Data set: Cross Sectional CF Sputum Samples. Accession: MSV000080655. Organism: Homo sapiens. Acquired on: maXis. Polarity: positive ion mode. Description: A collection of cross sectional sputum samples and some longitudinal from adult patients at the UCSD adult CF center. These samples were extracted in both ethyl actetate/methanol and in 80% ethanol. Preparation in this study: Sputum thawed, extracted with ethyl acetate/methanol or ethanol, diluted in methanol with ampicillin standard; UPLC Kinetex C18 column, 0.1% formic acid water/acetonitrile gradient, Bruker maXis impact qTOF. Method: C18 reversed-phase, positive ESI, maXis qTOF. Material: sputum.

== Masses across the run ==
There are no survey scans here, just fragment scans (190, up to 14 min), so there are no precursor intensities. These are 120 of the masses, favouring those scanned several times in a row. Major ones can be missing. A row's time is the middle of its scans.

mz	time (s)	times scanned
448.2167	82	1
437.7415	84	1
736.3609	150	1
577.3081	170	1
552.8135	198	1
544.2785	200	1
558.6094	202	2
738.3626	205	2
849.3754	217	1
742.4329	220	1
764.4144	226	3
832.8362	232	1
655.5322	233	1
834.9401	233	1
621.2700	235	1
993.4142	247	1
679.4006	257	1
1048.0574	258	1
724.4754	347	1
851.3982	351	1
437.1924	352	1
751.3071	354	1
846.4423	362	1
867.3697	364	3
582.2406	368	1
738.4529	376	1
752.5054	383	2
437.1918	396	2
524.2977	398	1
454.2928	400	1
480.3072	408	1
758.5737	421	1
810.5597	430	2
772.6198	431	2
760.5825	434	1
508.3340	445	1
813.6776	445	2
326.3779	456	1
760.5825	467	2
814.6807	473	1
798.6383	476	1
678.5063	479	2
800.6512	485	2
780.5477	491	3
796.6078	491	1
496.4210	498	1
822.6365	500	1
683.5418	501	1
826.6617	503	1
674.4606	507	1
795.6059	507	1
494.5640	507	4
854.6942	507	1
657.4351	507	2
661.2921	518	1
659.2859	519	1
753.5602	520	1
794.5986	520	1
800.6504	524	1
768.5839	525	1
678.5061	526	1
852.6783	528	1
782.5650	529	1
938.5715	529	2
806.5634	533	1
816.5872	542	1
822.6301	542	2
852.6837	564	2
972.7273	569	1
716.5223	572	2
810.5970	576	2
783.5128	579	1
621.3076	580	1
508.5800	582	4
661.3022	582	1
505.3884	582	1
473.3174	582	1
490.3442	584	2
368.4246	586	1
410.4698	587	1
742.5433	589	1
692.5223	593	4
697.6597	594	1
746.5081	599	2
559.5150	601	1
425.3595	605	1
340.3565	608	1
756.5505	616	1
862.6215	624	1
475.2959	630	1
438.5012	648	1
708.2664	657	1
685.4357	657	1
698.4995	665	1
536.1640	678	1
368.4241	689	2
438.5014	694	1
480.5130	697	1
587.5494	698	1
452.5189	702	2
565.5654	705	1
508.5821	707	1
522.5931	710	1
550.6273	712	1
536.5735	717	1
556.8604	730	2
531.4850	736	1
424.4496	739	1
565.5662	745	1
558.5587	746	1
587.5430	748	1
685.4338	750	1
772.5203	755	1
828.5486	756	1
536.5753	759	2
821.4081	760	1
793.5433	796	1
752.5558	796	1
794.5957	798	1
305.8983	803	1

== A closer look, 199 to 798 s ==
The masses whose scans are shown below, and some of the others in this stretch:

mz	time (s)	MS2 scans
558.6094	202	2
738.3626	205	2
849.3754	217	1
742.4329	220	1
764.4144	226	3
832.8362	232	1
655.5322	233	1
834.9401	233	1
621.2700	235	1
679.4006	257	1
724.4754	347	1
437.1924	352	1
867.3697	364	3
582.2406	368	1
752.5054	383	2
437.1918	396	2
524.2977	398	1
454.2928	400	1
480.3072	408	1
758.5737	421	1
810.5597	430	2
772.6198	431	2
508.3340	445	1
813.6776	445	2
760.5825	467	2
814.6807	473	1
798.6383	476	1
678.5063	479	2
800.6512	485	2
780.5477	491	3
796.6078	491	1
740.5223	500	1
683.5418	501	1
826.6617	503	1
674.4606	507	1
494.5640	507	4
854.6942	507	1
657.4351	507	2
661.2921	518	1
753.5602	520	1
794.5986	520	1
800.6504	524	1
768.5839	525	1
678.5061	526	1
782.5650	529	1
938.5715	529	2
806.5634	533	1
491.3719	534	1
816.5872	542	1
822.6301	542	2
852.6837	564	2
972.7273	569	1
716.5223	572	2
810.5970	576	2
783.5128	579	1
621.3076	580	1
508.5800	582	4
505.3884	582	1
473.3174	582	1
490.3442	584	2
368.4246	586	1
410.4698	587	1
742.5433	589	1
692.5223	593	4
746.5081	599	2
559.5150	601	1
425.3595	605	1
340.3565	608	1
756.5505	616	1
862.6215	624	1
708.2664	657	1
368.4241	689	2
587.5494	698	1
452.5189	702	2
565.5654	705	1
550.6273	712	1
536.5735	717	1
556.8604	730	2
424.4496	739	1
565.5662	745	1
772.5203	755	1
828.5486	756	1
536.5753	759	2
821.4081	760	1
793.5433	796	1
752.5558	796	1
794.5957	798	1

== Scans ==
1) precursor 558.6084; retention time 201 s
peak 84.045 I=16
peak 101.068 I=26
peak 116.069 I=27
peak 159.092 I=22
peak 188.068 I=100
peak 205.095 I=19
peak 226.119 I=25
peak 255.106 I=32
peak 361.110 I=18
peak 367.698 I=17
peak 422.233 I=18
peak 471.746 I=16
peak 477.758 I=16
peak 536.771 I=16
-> Fragments with one fitting formula: 84.045 C4H6NO+. Commonly read as 84.045 (glutamate or glutamine fragment), though other structures fit.

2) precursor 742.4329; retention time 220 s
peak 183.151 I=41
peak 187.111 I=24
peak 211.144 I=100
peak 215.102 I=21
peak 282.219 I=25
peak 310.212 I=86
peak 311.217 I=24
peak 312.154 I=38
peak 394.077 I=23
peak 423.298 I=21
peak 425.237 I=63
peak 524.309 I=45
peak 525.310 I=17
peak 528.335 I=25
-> Likely formula C34H59N7O11 ([M+H]+, ion C34H60N7O11+).
Peaks:
  187.111: C13H15O+
  211.144: C11H19N2O2+
  310.212: C16H28N3O3+

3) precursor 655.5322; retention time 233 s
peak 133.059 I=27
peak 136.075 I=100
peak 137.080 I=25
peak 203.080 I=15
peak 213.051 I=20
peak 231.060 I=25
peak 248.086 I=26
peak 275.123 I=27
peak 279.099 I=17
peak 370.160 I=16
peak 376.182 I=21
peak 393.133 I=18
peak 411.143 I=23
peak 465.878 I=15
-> No confident match or formula.

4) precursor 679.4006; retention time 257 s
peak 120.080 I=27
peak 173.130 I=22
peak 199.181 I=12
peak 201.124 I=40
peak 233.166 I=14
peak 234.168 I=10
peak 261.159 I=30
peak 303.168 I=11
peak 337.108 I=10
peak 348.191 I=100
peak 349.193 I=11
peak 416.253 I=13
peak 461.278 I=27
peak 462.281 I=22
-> Best ion formula, uncertain: C33H55N6O9+.
Peaks:
  120.080: C8H10N+
  199.181: C11H23N2O+
  201.124: C9H17N2O3+
  233.166: C14H21N2O+
  261.159: C15H21N2O2+
  348.191: C18H26N3O4+
  462.281: C21H40N3O8+
Chance of each structure for C33H54N6O9 [M+H]+:
  CC(C)CC(NC(=O)C(N)CO)C(=O)NC(Cc1ccccc1)C(=O)NC(CC(C)C)C(=O)NC(CC(C)C)C(=O)NC(CO)C(=O)O (in silico) 8%
  CCC(C)C(N)C(=O)NC(CC(C)C)C(=O)NC(Cc1ccccc1)C(=O)NC(CO)C(=O)NC(CC(C)C)C(=O)NC(CO)C(=O)O (in silico) 5%
  CCC(C)C(N)C(=O)NC(CO)C(=O)NC(Cc1ccccc1)C(=O)NC(CC(C)C)C(=O)NC(C(=O)NC(C(=O)O)C(C)C)C(C)O (in silico) 3%
  something else 84%

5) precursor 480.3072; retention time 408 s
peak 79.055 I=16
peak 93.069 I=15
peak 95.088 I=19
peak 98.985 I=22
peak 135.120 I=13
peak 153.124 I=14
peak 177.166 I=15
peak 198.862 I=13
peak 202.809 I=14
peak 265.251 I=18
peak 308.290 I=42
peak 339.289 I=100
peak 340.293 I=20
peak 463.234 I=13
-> [M+H]+ of LPE 18:1, C23H46NO7P (rule-based lipid annotation). Double-bond position and branching are not determined.
Peaks:
  93.069: C7H9+
  98.985: H4O4P+
  265.251: C18H33O+
  339.289: C21H39O3+ loss of C2H8NO4P

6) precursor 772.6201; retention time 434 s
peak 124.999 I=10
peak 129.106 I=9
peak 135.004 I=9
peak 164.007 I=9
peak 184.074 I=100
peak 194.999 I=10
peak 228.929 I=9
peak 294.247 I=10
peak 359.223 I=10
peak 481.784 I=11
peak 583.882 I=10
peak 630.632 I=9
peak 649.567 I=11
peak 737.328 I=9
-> Lipid: PC O-36:2 (C44H86NO7P, [M+H]+).
Peaks:
  124.999: C2H6O4P+
  359.223: C22H31O4+
  649.567: C41H78O3P+ loss of C3H9NO4

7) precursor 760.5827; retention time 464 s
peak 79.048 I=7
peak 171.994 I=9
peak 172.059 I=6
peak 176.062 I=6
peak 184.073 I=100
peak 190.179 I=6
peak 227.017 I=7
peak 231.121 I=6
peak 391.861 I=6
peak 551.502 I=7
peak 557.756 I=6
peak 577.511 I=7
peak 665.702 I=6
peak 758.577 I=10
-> phosphatidylcholine; PC 34:1; C42H82NO8P; [M+H]+.
Peaks:
  172.059: C7H10NO4+
  190.179: C10H24NO2+
  231.121: C11H19O5+
  551.502: C35H67O4+

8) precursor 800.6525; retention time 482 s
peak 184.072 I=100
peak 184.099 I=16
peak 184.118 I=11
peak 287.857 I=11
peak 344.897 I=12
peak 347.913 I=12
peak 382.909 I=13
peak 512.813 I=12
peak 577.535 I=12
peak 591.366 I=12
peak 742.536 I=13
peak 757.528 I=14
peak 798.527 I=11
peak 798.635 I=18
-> Level 3: PC O-38:2 | C46H90NO7P | [M+H]+.

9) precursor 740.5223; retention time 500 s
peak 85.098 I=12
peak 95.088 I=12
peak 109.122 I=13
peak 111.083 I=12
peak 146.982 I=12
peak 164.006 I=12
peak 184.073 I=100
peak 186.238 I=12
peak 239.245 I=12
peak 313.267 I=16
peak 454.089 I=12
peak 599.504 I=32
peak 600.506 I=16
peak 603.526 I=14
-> Composition C41H75NO8P+; not identified further. Likely class: Glycerophospholipids.
Peaks:
  599.504: C39H67O4+ loss of C2H8NO4P

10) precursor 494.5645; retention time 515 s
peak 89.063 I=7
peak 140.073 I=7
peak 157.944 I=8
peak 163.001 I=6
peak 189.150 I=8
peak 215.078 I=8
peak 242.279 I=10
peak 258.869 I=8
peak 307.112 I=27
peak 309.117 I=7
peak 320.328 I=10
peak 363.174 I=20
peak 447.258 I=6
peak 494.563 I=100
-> Best ion formula, uncertain: C34H72N+.

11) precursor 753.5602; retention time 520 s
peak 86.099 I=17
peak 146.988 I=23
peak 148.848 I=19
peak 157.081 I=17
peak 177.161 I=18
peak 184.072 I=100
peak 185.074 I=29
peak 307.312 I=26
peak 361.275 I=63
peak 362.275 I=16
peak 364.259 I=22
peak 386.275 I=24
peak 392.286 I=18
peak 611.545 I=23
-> Best ion formula, uncertain: C43H79NO7P+. The selected precursor is its M+1 isotope peak.

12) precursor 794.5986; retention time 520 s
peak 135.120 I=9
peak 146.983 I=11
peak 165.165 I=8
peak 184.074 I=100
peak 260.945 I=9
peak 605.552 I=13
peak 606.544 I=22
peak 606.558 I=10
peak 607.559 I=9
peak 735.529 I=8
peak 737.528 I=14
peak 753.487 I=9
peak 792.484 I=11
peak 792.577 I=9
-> Likely formula C46H84NO7P ([M+H]+, ion C46H85NO7P+). Likely class: Glycerophospholipids. This scan alone may not settle the call.
Peaks:
  146.983: C4H4O4P+
  605.552: C39H73O4+ loss of C7H12NO3P
  606.544: C38H72NO4+ loss of C8H13O3P
  735.529: C43H76O7P+ loss of C3H9N

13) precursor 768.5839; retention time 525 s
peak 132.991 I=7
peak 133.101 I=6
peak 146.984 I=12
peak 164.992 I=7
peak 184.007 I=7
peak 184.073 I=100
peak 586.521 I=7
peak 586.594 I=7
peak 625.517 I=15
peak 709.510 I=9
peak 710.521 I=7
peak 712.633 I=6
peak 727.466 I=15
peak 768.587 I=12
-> Best ion formula, uncertain: C44H83NO7P+. This scan alone may not settle the call.
Peaks:
  133.101: C10H13+
  146.984: C4H4O4P+
  586.521: C38H68NO3+ loss of C6H15O4P
  586.594: C40H76NO+ loss of C4H7O6P
  768.587: C44H83NO7P+ precursor

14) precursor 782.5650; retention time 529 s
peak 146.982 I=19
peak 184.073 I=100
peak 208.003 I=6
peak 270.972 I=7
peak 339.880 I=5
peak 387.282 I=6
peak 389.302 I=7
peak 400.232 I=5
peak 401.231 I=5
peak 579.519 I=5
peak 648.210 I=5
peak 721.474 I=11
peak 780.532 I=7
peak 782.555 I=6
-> Likely the lipid PC 36:4 (C44H80NO8P, [M+H]+).

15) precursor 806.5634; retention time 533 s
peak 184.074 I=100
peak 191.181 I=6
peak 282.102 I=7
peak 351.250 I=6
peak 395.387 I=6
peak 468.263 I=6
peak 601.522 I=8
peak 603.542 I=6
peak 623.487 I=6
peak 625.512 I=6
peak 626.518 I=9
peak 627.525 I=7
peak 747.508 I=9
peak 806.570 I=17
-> A weak lead: PC 38:6, C46H80NO8P, [M+H]+. This scan alone may not settle the call.
Peaks:
  351.250: C21H35O4+
  395.387: C26H51O2+
  806.570: C46H81NO8P+ precursor

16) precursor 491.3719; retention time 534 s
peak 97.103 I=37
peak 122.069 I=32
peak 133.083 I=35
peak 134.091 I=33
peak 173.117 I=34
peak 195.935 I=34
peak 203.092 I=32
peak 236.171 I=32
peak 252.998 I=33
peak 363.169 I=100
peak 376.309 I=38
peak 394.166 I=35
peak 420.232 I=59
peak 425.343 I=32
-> Best ion formula, uncertain: C30H51O5+. Some main peaks are unassigned, so the spectrum may be mixed.

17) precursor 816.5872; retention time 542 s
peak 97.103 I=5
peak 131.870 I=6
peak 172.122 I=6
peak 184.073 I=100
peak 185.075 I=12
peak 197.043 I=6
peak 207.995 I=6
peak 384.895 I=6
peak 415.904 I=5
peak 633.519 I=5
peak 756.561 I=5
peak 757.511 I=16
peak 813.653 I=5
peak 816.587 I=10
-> A weak lead: PC O-40:8, C48H82NO7P, [M+H]+.

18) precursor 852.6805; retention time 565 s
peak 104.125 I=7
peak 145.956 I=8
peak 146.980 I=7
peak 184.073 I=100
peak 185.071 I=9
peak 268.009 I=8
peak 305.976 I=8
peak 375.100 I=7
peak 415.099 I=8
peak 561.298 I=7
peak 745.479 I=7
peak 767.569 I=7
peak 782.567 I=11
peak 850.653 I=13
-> Likely formula C50H94NO7P ([M+H]+, ion C50H95NO7P+). Likely class: Glycerophospholipids.

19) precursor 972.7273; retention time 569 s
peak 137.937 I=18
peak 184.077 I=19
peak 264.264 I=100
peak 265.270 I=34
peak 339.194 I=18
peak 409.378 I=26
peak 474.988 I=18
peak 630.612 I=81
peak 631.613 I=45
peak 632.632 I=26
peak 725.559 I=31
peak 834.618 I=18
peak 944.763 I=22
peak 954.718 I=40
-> Best ion formula, uncertain: C54H100NO13+. The selected precursor is its M+2 isotope peak.

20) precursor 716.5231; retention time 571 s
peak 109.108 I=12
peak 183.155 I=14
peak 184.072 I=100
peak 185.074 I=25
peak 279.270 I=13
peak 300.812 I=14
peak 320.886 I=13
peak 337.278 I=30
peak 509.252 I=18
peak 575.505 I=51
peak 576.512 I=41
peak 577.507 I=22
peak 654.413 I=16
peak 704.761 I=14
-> Composition C39H75NO8P+; not identified further. Likely class: Glycerophospholipids.
Peaks:
  337.278: C24H35N+•
  575.505: C37H67O4+ loss of C2H8NO4P
  576.512: C33H71NO4P+ loss of C6H4O4

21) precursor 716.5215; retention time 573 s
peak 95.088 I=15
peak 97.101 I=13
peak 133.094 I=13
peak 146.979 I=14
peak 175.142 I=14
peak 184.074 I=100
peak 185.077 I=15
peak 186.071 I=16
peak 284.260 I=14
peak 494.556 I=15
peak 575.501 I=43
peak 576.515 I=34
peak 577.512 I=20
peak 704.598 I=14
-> Composition C39H75NO8P+; not identified further.

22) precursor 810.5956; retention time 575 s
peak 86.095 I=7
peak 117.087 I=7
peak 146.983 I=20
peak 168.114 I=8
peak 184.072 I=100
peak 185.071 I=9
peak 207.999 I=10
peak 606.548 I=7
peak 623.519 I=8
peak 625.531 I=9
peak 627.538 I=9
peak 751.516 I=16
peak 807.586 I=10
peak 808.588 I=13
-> Best ion formula, uncertain: C46H85NO8P+.

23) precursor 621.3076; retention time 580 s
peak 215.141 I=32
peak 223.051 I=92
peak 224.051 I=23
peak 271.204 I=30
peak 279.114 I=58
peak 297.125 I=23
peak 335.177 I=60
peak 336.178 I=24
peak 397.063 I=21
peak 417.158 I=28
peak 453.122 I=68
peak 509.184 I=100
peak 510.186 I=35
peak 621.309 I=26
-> Likely formula C33H50O7P2 ([M+H]+, ion C33H51O7P2+). This scan alone may not settle the call.
Peaks:
  223.051: C11H12O3P+
  297.125: C15H22O4P+
  417.158: C19H31O6P2+
  453.122: C21H27O7P2+ loss of C12H24
  509.184: C25H35O7P2+ loss of C8H16
  621.309: C33H51O7P2+ precursor
Chance of each structure for C33H50O7P2 [M+H]+:
  CC(C)(C)c1ccc(OP2OCC3(CO2)COP(=O)(Oc2ccc(C(C)(C)C)cc2C(C)(C)C)OC3)c(C(C)(C)C)c1 12%
  something else 88%

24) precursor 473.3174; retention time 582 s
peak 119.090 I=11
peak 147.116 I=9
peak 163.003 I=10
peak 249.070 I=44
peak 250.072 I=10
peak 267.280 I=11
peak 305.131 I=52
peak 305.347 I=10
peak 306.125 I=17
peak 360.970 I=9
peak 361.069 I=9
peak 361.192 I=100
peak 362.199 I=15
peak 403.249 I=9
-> Likely formula C29H45O3P ([M+H]+, ion C29H46O3P+). Likely class: Benzene and substituted derivatives. This scan alone may not settle the call.
Peaks:
  147.116: C11H15+
  305.131: C17H22O3P+ loss of C12H24
  361.192: C21H30O3P+ loss of C8H16
  362.199: C21H31O3P+•
Chance of each structure for C29H45O3P [M+H]+:
  CC(C)(C)c1ccc(OP(C)(=O)Oc2ccc(C(C)(C)C)cc2C(C)(C)C)c(C(C)(C)C)c1 22%
  bis(2,4-ditert-butylphenyl) methyl phosphite, COP(Oc1ccc(C(C)(C)C)cc1C(C)(C)C)Oc1ccc(C(C)(C)C)cc1C(C)(C)C 12%
  Cc1cc(C(C)(C)C)c(OP(O)Oc2ccc(C(C)(C)C)cc2C(C)(C)C)c(C(C)(C)C)c1 10%
  something else 56%

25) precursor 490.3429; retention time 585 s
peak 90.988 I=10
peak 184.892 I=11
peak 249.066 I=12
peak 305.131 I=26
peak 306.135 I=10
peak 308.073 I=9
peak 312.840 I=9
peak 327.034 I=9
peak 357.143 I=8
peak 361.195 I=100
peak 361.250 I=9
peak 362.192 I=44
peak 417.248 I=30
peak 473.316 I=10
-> Elutes with scan 24, and together they fit one molecule, C29H45O3P, as [M+H]+ there and [M+NH4]+ here. From this scan alone: Composition C31H44N3O2+; not identified further. This scan alone may not settle the call. Some main peaks are unassigned, so the spectrum may be mixed.

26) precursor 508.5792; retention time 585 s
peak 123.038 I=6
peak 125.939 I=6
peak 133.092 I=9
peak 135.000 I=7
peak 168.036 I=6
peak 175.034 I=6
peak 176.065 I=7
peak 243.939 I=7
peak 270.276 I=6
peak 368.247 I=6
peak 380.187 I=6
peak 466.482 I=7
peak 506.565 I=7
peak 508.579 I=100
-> Best ion formula, uncertain: C35H74N+. This scan alone may not settle the call.

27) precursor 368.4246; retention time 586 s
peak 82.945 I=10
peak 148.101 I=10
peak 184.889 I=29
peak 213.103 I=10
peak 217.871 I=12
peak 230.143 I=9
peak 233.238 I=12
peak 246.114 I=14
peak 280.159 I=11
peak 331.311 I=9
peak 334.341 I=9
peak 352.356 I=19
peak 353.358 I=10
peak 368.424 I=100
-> Best ion formula, uncertain: C25H54N+. Some main peaks are unassigned, so the spectrum may be mixed.

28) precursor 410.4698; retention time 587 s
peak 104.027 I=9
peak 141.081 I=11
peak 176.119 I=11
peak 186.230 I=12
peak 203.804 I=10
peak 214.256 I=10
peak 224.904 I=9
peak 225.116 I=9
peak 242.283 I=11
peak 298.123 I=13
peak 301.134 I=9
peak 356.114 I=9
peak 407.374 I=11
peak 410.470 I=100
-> Best ion formula, uncertain: C28H60N+. This scan alone may not settle the call.

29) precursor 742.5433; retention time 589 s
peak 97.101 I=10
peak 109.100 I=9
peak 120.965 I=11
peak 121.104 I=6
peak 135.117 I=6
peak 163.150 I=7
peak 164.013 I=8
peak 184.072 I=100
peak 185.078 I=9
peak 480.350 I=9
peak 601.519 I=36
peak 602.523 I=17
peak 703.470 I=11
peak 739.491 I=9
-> Fragments with one fitting formula: 135.117 C10H15+, 97.101 C7H13+.

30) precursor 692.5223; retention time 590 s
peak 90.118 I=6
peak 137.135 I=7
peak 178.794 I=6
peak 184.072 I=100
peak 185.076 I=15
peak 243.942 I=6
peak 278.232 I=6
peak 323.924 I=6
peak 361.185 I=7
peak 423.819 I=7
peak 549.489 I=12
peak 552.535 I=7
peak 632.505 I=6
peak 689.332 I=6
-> [M+H]+ of PC 29:0, C37H74NO8P (rule-based lipid annotation).
Peaks:
  278.232: C14H32NO4+
  549.489: C35H65O4+
  552.535: C35H70NO3+ loss of C2H5O5P
  632.505: C35H71NO6P+ loss of C2H4O2

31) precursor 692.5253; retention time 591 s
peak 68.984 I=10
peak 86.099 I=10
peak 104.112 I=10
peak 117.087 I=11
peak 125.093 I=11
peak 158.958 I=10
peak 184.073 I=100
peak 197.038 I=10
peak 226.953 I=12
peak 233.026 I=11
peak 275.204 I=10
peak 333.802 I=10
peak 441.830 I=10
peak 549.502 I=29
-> PC 29:0, C37H74NO8P, [M+H]+; phosphatidylcholine by its class-specific fragments.
Peaks:
  549.502: C32H70O4P+ loss of C5H5NO4

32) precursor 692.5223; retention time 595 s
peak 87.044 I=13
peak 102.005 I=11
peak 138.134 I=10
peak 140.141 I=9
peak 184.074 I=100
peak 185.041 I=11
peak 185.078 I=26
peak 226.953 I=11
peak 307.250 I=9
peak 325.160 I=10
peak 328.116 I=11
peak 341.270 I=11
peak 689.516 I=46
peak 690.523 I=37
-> Lipid: PC 29:0 (C37H74NO8P, [M+H]+).
Peaks:
  87.044: C4H7O2+
  341.270: C20H37O4+

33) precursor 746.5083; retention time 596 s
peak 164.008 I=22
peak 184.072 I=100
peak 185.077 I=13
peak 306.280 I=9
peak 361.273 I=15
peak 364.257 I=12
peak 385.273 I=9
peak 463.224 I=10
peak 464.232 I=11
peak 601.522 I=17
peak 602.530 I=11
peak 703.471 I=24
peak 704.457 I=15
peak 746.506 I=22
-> The ion is best explained as C43H73NO7P+.
Peaks:
  306.280: C20H36NO+
  361.273: C23H37O3+
  463.224: C25H36O6P+
  464.232: C25H37O6P+•
  602.530: C42H68NO+ loss of CH5O6P
  703.471: C41H68O7P+ loss of C2H5N
  746.506: C43H73NO7P+ precursor

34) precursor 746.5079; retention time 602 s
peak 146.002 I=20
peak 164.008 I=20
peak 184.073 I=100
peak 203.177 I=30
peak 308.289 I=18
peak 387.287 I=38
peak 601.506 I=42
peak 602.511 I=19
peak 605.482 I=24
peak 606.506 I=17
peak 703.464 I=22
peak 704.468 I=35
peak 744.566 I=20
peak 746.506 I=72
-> Composition C41H74NNaO7P+; not identified further. Likely class: Glycerophospholipids. This ion alone may not settle the call.
Peaks:
  164.008: C2H8NNaO4P+
  703.464: C39H69NaO7P+ loss of C2H5N
  746.506: C41H74NNaO7P+ precursor

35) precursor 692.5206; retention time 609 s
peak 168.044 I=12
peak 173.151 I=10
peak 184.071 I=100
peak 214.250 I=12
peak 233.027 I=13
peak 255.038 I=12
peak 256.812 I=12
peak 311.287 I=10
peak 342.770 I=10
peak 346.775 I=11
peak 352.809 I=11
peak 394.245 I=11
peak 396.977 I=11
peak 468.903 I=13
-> Best ion formula, uncertain: C37H75NO8P+.

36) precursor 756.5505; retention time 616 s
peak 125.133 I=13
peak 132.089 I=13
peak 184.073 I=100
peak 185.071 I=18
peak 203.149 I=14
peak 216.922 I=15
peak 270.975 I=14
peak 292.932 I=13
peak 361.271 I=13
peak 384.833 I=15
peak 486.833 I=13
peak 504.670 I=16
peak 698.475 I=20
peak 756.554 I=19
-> Best ion formula, uncertain: C42H79NO8P+.

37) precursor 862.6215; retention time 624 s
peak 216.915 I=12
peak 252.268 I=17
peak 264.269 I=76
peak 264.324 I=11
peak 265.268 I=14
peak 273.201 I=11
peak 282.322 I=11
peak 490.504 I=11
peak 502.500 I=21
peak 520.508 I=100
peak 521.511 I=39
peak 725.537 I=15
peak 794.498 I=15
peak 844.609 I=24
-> Likely the lipid Hex2Cer 34:1;O2 (C46H87NO13, [M+H]+).
Peaks:
  252.268: C17H34N+
  264.269: C18H34N+
  502.500: C34H64NO+
  520.508: C34H66NO2+
  725.537: C38H77O12+ loss of C8H11NO
  844.609: C46H86NO12+ loss of H2O

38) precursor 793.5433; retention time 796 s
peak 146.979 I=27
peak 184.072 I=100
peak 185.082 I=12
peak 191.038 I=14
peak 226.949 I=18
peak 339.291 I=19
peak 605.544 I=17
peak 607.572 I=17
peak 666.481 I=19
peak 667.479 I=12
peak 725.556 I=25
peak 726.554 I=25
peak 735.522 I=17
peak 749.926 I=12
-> A weak lead: PC 36:7, C44H74NO8P, [M+NH4]+. This scan alone may not settle the call.
Peaks:
  185.082: C9H13O4+
  667.479: C37H68N2O6P+ loss of C7H10O2
  735.522: C42H74NO7P+•

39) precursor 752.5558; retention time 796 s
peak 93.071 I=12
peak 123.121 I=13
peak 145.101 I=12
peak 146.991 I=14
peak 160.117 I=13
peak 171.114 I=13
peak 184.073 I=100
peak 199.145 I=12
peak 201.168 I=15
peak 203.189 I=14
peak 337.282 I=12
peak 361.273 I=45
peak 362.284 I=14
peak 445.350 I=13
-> Best ion formula, uncertain: C43H79NO7P+. Likely class: Glycerophospholipids.
Peaks:
  93.071: C7H9+
  145.101: C11H13+
  361.273: C23H37O3+

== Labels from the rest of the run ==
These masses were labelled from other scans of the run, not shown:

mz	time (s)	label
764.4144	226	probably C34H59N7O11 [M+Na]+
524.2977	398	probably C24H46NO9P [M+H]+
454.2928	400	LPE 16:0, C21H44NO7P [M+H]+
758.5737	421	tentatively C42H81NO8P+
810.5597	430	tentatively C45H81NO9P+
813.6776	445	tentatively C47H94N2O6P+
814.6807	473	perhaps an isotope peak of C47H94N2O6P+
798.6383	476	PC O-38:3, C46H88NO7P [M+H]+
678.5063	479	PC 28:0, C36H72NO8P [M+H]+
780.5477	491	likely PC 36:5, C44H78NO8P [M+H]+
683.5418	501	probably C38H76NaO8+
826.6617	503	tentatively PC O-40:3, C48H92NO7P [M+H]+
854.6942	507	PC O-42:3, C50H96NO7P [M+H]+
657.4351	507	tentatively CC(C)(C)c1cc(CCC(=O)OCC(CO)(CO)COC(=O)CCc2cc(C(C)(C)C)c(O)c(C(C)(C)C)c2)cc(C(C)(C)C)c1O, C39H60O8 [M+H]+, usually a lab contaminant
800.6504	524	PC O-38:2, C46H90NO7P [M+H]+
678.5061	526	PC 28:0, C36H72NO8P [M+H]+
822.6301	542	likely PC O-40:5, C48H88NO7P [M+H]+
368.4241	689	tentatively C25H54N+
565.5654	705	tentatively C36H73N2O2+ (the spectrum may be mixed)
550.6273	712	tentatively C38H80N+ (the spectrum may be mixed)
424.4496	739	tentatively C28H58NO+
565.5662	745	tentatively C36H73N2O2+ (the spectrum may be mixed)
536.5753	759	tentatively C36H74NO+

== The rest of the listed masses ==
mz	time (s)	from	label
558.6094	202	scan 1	unassigned
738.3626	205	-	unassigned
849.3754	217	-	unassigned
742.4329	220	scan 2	probably C34H59N7O11 [M+H]+
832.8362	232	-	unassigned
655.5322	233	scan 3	unassigned
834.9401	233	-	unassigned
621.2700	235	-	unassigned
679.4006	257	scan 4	tentatively C33H55N6O9+
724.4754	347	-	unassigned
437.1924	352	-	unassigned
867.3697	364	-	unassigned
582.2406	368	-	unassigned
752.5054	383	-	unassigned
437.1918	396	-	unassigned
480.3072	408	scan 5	LPE 18:1, C23H46NO7P [M+H]+
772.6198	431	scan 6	PC O-36:2, C44H86NO7P [M+H]+
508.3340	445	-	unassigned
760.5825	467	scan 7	PC 34:1, C42H82NO8P [M+H]+
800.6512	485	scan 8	PC O-38:2, C46H90NO7P [M+H]+
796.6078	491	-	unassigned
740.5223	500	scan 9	C41H75NO8P+
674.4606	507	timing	probably [M+NH4]+ of the molecule that gives 657.4351 (C39H60O8), usually a lab contaminant
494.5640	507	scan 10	tentatively C34H72N+
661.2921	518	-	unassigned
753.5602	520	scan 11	perhaps an isotope peak of C43H79NO7P+
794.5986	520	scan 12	probably C46H84NO7P [M+H]+
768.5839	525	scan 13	tentatively C44H83NO7P+
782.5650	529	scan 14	likely PC 36:4, C44H80NO8P [M+H]+
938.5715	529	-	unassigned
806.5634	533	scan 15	tentatively PC 38:6, C46H80NO8P [M+H]+
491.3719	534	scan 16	tentatively C30H51O5+ (the spectrum may be mixed)
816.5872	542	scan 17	tentatively PC O-40:8, C48H82NO7P [M+H]+
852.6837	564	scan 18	probably C50H94NO7P [M+H]+
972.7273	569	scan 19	perhaps an isotope peak of C54H100NO13+
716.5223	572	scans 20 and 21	C39H75NO8P+
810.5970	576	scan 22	tentatively C46H85NO8P+
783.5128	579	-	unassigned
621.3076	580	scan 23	probably C33H50O7P2 [M+H]+
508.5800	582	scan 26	tentatively C35H74N+
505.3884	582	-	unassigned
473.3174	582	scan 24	probably C29H45O3P [M+H]+
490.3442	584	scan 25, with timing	probably C31H44N3O2+ (the spectrum may be mixed), though it may just be [M+NH4]+ of the molecule that gives 473.3174 (C29H45O3P)
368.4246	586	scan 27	tentatively C25H54N+ (the spectrum may be mixed)
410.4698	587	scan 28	tentatively C28H60N+
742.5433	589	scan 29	unassigned
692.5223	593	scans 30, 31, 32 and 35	PC 29:0, C37H74NO8P [M+H]+
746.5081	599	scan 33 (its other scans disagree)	C43H73NO7P+
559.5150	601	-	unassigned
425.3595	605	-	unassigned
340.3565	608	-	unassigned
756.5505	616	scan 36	tentatively C42H79NO8P+
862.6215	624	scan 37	likely Hex2Cer 34:1;O2, C46H87NO13 [M+H]+
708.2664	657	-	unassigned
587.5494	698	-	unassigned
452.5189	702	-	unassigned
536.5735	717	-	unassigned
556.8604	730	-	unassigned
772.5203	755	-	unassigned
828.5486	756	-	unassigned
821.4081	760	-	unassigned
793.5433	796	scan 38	tentatively PC 36:7, C44H74NO8P [M+NH4]+
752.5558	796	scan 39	tentatively C43H79NO7P+
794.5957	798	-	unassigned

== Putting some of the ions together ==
- At 507 s, 2 masses probably come from one molecule, tentatively CC(C)(C)c1cc(CCC(=O)OCC(CO)(CO)COC(=O)CCc2cc(C(C)(C)C)c(O)c(C(C)(C)C)c2)cc(C(C)(C)C)c1O (C39H60O8), usually a lab contaminant: 657.4351 [M+H]+ and 674.4606 [M+NH4]+.